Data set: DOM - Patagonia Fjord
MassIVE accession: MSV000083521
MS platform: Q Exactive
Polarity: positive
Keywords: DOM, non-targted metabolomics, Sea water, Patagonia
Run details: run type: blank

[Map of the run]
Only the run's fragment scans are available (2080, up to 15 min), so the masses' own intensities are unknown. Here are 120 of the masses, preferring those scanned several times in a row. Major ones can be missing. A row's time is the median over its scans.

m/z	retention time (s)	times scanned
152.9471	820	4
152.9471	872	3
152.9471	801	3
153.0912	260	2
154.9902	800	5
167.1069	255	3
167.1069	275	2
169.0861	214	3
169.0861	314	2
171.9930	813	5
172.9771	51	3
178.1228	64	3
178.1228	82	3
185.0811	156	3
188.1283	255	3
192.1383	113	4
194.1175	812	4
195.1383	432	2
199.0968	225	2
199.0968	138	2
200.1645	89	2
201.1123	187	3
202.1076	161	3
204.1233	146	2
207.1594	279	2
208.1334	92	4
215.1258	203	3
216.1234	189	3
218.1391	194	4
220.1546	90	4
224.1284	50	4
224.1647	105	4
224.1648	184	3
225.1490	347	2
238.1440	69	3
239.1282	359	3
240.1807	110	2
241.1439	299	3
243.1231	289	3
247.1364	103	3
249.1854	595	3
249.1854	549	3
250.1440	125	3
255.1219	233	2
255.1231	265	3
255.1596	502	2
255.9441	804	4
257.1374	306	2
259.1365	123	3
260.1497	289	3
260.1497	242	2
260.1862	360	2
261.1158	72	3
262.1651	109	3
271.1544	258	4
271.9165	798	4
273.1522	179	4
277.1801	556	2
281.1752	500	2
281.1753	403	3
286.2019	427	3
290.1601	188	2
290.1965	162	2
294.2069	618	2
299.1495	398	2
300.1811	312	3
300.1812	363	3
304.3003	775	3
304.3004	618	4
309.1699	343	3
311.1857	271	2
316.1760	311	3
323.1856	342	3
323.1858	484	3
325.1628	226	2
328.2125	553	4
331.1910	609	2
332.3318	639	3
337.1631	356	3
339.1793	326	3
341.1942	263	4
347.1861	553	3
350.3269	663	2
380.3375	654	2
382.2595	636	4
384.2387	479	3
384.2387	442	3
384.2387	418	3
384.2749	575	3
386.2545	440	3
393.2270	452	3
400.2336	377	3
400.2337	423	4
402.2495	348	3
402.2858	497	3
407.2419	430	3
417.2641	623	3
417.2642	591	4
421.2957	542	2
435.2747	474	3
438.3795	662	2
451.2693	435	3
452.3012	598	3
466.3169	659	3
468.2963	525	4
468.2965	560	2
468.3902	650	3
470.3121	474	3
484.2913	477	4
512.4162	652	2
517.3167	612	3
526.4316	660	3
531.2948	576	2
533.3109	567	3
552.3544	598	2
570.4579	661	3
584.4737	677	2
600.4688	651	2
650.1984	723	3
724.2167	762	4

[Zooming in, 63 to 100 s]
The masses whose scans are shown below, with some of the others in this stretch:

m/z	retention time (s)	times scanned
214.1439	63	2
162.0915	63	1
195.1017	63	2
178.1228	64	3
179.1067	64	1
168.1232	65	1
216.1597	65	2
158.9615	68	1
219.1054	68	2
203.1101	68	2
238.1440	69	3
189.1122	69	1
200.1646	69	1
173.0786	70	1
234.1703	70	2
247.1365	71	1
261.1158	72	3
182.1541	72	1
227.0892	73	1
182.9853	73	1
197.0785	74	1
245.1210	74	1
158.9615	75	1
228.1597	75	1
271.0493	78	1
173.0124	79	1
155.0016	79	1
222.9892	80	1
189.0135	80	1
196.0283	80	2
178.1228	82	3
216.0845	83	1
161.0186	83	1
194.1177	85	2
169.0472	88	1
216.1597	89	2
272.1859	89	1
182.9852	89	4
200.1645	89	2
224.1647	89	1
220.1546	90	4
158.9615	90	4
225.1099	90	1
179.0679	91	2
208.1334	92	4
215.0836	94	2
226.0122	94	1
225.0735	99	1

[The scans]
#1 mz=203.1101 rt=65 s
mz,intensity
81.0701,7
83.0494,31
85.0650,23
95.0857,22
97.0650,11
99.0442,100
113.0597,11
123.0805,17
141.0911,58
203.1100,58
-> Best ion formula, uncertain: C10H19O2S+. Estimated probability 0.82.
Peaks:
- 81.0701 = C6H9+
- 83.0494 = C5H7O+
- 85.0650 = C5H9O+
- 95.0857 = C7H11+
- 97.0650 = C6H9O+
- 99.0442 = C5H7O2+
- 113.0597 = C6H9O2+ (C4H10S lost)
- 141.0911 = C8H13O2+ (C2H6S lost)
- 203.1100 = C10H19O2S+ (precursor)

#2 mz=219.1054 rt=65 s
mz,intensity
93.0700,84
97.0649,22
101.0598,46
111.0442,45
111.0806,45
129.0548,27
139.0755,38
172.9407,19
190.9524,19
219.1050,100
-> Best ion formula, uncertain: C10H19O3S+. This spectrum alone may not be enough to confirm it. Estimated probability 0.70.
Peaks:
- 93.0700 = C7H9+
- 97.0649 = C6H9O+
- 101.0598 = C5H9O2+
- 111.0442 = C6H7O2+
- 111.0806 = C7H11O+
- 129.0548 = C6H9O3+ (C4H10S lost)
- 139.0755 = C8H11O2+
- 219.1050 = C10H19O3S+ (precursor)

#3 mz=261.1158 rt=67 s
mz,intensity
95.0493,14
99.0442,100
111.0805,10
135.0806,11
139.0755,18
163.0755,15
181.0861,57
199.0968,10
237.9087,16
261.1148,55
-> Tentative formulas, best first: C12H21O4S+, score 0.82. Assuming C12H21O4S+: fragment formulas: 199.0968 C10H15O4+, 181.0861 C10H13O3+, 163.0755 C10H11O2+, 139.0755 C8H11O2+, 111.0805 C7H11O+, 99.0442 C5H7O2+, 95.0493 C6H7O+.

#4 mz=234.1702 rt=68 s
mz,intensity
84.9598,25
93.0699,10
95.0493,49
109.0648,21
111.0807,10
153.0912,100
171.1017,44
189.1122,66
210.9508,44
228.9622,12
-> The ion is C11H24NO4+. Estimated probability 0.93.
Peaks:
- 93.0699 = C7H9+
- 95.0493 = C6H7O+
- 109.0648 = C7H9O+
- 111.0807 = C7H11O+
- 153.0912 = C9H13O2+
- 171.1017 = C9H15O3+
- 189.1122 = C9H17O4+ (C2H7N lost)

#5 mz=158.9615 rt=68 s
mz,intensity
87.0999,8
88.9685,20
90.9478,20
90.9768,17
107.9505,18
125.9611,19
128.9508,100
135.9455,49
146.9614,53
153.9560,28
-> Likely salt cluster ion. Estimated probability 0.80.

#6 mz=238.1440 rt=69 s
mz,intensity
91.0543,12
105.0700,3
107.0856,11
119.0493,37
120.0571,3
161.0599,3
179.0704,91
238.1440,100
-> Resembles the [M+H]+ spectrum of Dimoxamine (CCC(N)Cc1cc(OC)c(C)cc1OC, m/z 224.1645); the precursor differs by +O -H2. Likely C13H19NO3, observed as [M+H]+. The link is tentative.
Peaks:
- 91.0543 = C7H7+
- 105.0700 = C8H9+
- 107.0856 = C8H11+
- 119.0493 = C8H7O+
- 179.0704 = C10H11O3+ (C3H9N lost)
- 238.1440 = C13H20NO3+ (precursor)

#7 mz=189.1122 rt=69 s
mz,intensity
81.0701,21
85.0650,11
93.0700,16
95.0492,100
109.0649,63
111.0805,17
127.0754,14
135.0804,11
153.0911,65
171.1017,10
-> Level 3: related to the [M+H]+ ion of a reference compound, CC=CC(CC(=O)O)CC(=O)O, with +CH4 (+16.0313 Da). That gives C9H16O4 ([M+H]+). The link is tentative.
Peaks:
- 81.0701 = C6H9+
- 85.0650 = C5H9O+
- 93.0700 = C7H9+
- 95.0492 = C6H7O+
- 109.0649 = C7H9O+
- 111.0805 = C7H11O+ (C2H6O3 lost)
- 153.0911 = C9H13O2+ (2 H2O lost)
- 171.1017 = C9H15O3+ (H2O lost)

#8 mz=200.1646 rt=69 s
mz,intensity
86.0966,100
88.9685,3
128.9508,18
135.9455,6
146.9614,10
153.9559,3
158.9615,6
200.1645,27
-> Likely formula C11H21NO2 ([M+H]+, ion C11H22NO2+). A better scan would help confirm this. Estimated probability 0.70.
Peaks:
- 86.0966 = C5H12N+
- 200.1645 = C11H22NO2+ (precursor)

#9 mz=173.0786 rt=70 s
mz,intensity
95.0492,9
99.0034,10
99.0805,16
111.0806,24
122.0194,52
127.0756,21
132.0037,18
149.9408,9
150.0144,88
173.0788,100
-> Best ion formula, uncertain: C6H14NaO4+. Some main peaks are unassigned, so the spectrum may be mixed.

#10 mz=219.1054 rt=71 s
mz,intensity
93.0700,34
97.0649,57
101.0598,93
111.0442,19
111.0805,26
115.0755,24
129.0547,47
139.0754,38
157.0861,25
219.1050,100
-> Best ion formula, uncertain: C10H19O3S+. This spectrum alone may not be enough to confirm it. Estimated probability 0.70.
Peaks:
- 93.0700 = C7H9+
- 97.0649 = C6H9O+
- 101.0598 = C5H9O2+
- 111.0442 = C6H7O2+
- 111.0805 = C7H11O+
- 115.0755 = C6H11O2+
- 129.0547 = C6H9O3+ (C4H10S lost)
- 139.0754 = C8H11O2+
- 157.0861 = C8H13O3+ (C2H6S lost)
- 219.1050 = C10H19O3S+ (precursor)

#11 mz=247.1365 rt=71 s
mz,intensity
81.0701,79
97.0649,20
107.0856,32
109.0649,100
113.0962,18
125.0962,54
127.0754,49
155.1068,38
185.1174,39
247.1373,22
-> Tentative formulas, best first: C12H23O3S+, score 0.78. If right, neutral C12H22O3S, [M+H]+. Assuming C12H23O3S+: assigned ions: 185.1174 C10H17O3+, 155.1068 C9H15O2+, 113.0962 C7H13O+, 109.0649 C7H9O+, 107.0856 C8H11+, 97.0649 C6H9O+, 81.0701 C6H9+.

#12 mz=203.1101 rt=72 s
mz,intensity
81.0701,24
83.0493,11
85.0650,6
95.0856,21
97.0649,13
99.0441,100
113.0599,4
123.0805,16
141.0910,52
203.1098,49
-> Best ion formula, uncertain: C10H19O2S+. Estimated probability 0.82.
Peaks:
- 81.0701 = C6H9+
- 83.0493 = C5H7O+
- 85.0650 = C5H9O+
- 95.0856 = C7H11+
- 97.0649 = C6H9O+
- 99.0441 = C5H7O2+
- 113.0599 = C6H9O2+ (C4H10S lost)
- 141.0910 = C8H13O2+ (C2H6S lost)
- 203.1098 = C10H19O2S+ (precursor)

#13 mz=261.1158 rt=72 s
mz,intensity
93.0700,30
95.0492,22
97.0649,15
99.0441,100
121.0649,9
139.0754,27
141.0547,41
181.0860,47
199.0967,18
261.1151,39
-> Tentative formulas, best first: C12H21O4S+, score 0.79. Assuming C12H21O4S+: assigned product ions: 199.0967 C10H15O4+, 181.0860 C10H13O3+, 141.0547 C7H9O3+, 139.0754 C8H11O2+, 121.0649 C8H9O+, 99.0441 C5H7O2+, 97.0649 C6H9O+, 95.0492 C6H7O+, 93.0700 C7H9+.

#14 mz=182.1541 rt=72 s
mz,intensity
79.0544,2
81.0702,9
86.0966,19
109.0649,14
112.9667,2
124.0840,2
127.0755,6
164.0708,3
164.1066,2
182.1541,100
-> The ion is C11H20NO+. Estimated probability 0.97.
Peaks:
- 79.0544 = C6H7+
- 81.0702 = C6H9+
- 86.0966 = C5H12N+ (C6H8O lost)
- 109.0649 = C7H9O+ (C4H11N lost)
- 182.1541 = C11H20NO+ (precursor)

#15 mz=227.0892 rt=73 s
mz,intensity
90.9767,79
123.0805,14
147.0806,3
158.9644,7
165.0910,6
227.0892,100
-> Best ion formula, uncertain: C9H16NaO5+.

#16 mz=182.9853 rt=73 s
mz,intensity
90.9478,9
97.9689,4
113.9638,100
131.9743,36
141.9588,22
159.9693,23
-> Likely inorganic or metal-containing ion. Estimated probability 0.80.

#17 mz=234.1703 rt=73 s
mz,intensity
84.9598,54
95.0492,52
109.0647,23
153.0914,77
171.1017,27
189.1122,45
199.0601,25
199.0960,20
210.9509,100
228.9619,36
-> Likely formula C11H20O4 ([M+NH4]+, ion C11H24NO4+).

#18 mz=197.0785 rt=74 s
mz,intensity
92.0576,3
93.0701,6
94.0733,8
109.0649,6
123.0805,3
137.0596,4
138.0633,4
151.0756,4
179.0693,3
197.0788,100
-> The ion is C8H14NaO4+. Another ion of the same compound would help confirm this.

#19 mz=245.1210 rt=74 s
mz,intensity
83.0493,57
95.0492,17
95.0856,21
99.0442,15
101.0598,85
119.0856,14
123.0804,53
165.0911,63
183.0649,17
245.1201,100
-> Tentative formulas, best first: C12H21O3S+, score 0.83. Assuming C12H21O3S+: assigned product ions: 119.0856 C9H11+, 101.0598 C5H9O2+, 99.0442 C5H7O2+, 95.0856 C7H11+, 95.0492 C6H7O+, 83.0493 C5H7O+.

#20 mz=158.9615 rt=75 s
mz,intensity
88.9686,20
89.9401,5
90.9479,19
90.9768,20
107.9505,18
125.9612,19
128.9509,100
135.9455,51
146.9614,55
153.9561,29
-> Likely salt cluster ion. Estimated probability 0.80.

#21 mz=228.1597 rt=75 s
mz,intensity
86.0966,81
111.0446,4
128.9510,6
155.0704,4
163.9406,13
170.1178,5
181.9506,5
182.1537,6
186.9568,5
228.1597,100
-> The ion is C12H22NO3+. Estimated probability 0.99.
Peaks:
- 86.0966 = C5H12N+
- 111.0446 = C6H7O2+
- 155.0704 = C8H11O3+ (C4H11N lost)
- 170.1178 = C9H16NO2+ (C3H6O lost)
- 182.1537 = C11H20NO+ (CH2O2 lost)
- 228.1597 = C12H22NO3+ (precursor)

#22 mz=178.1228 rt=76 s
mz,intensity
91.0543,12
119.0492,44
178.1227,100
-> The ion is C11H16NO+. Estimated probability 1.00.
Peaks:
- 91.0543 = C7H7+ (C4H9NO lost)
- 119.0492 = C8H7O+ (C3H9N lost)
- 178.1227 = C11H16NO+ (precursor)

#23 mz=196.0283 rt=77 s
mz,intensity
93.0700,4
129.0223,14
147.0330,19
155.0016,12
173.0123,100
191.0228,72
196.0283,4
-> Reads as calcium adduct ion (CaC7H10NO3+). Estimated probability 0.83.

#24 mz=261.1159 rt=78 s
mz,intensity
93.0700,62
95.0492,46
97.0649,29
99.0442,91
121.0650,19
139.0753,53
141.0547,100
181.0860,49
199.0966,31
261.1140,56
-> Tentative formulas, best first: C12H21O4S+, score 0.82. Assuming C12H21O4S+: fragments: 199.0966 C10H15O4+, 181.0860 C10H13O3+, 141.0547 C7H9O3+, 139.0753 C8H11O2+, 121.0650 C8H9O+, 99.0442 C5H7O2+, 97.0649 C6H9O+, 95.0492 C6H7O+, 93.0700 C7H9+.

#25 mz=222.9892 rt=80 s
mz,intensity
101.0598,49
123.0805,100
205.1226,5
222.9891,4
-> No annotation.

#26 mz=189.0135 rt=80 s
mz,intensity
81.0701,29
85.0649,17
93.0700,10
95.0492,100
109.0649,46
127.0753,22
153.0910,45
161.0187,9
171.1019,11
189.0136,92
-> No confident match or formula.

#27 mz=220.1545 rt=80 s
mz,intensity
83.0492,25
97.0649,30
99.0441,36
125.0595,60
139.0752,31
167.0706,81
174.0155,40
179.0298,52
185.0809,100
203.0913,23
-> Best ion formula, uncertain: C10H22NO4+. A better scan would help confirm this.

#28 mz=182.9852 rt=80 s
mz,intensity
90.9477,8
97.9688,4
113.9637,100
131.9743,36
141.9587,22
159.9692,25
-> Likely inorganic or metal-containing ion. Estimated probability 0.80.

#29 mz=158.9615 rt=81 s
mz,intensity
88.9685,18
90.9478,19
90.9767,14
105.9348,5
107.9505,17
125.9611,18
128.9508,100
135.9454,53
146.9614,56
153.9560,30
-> Likely salt cluster ion. Estimated probability 0.80.

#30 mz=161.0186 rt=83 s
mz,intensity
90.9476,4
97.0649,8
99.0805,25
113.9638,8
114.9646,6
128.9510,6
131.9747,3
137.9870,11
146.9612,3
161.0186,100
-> No annotation.

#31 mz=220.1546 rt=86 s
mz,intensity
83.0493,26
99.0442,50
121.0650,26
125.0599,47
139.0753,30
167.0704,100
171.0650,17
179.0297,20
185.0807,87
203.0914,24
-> Best ion formula, uncertain: C10H22NO4+. A better scan would help confirm this.

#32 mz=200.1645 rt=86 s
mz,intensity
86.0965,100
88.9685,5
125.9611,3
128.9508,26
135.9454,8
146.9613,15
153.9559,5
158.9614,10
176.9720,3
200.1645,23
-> Best ion formula, uncertain: C11H22NO2+. A better scan would help confirm this. Estimated probability 0.75.
Peaks:
- 86.0965 = C5H12N+
- 200.1645 = C11H22NO2+ (precursor)

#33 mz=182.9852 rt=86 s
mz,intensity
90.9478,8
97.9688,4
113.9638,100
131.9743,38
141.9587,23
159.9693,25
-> Likely inorganic or metal-containing ion. Estimated probability 0.80.

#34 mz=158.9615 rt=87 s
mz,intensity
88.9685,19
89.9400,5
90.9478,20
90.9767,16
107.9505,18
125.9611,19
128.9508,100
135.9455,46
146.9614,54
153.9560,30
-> Likely salt cluster ion. Estimated probability 0.80.

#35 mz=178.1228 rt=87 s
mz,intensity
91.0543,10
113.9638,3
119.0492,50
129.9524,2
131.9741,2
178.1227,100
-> The ion is C11H16NO+. Estimated probability 1.00.
Peaks:
- 91.0543 = C7H7+ (C4H9NO lost)
- 119.0492 = C8H7O+ (C3H9N lost)
- 178.1227 = C11H16NO+ (precursor)
Chance of each structure for C11H16NO [M]+:
- trimethyl(phenacyl)azanium, C[N+](C)(C)CC(=O)c1ccccc1 (0.51)
- none of these (0.49)

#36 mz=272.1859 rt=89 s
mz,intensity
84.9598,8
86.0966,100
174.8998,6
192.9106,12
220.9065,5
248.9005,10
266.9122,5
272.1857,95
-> Best ion formula, uncertain: C14H26NO4+. This spectrum alone may not be enough to confirm it. Estimated probability 0.80.
Peaks:
- 86.0966 = C5H12N+
- 272.1857 = C14H26NO4+ (precursor)

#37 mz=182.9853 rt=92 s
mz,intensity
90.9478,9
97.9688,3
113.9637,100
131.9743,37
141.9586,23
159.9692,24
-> Likely inorganic or metal-containing ion. Estimated probability 0.80.

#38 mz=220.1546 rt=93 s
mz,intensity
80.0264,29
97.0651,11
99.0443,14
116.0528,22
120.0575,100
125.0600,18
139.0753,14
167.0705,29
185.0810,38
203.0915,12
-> Best ion formula, uncertain: C10H22NO4+. A better scan would help confirm this. Estimated probability 0.85.
Peaks:
- 80.0264 = C5H4O+•
- 97.0651 = C6H9O+
- 99.0443 = C5H7O2+
- 120.0575 = C8H8O+•
- 125.0600 = C7H9O2+
- 139.0753 = C8H11O2+

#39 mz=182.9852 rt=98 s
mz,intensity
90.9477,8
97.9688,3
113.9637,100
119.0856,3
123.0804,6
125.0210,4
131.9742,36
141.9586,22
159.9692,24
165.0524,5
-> Likely inorganic or metal-containing ion. Estimated probability 0.80.

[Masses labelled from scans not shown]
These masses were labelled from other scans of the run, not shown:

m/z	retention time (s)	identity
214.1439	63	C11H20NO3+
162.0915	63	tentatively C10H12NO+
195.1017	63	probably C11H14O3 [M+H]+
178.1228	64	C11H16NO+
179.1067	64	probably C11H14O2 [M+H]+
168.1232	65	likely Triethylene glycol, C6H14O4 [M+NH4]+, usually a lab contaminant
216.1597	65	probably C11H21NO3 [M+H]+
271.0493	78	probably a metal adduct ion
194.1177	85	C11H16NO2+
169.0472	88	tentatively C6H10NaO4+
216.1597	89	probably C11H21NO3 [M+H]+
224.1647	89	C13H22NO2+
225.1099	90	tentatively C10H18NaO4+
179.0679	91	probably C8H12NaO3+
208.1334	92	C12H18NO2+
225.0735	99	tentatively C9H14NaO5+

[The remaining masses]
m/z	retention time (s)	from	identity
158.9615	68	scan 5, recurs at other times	probably a salt cluster ion (perhaps background, or a peak's tail)
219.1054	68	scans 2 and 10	tentatively C10H19O3S+
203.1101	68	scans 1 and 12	tentatively C10H19O2S+
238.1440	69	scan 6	probably C13H19NO3 [M+H]+
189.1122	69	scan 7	probably C9H16O4 [M+H]+
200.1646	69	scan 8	probably C11H21NO2 [M+H]+
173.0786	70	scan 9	tentatively C6H14NaO4+ (the spectrum may be mixed)
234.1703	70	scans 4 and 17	probably C11H20O4 [M+NH4]+
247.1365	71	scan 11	not assigned
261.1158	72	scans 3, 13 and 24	not assigned
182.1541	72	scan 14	C11H20NO+
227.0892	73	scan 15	tentatively C9H16NaO5+
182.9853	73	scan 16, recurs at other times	probably an inorganic or metal-containing ion (perhaps background, or a peak's tail)
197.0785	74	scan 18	probably C8H14NaO4+
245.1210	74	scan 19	not assigned
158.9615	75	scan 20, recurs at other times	probably a salt cluster ion (perhaps background, or a peak's tail)
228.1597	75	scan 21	C12H22NO3+
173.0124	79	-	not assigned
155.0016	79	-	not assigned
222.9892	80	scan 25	not assigned
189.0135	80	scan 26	not assigned
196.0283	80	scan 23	probably a calcium adduct ion
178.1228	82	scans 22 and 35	C11H16NO+
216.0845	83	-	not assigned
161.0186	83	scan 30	not assigned
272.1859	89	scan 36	tentatively C14H26NO4+
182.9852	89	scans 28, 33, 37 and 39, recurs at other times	probably an inorganic or metal-containing ion (perhaps background, or a peak's tail)
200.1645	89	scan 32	tentatively C11H22NO2+
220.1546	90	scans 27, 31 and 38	tentatively C10H22NO4+
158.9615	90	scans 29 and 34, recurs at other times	probably a salt cluster ion (perhaps background, or a peak's tail)
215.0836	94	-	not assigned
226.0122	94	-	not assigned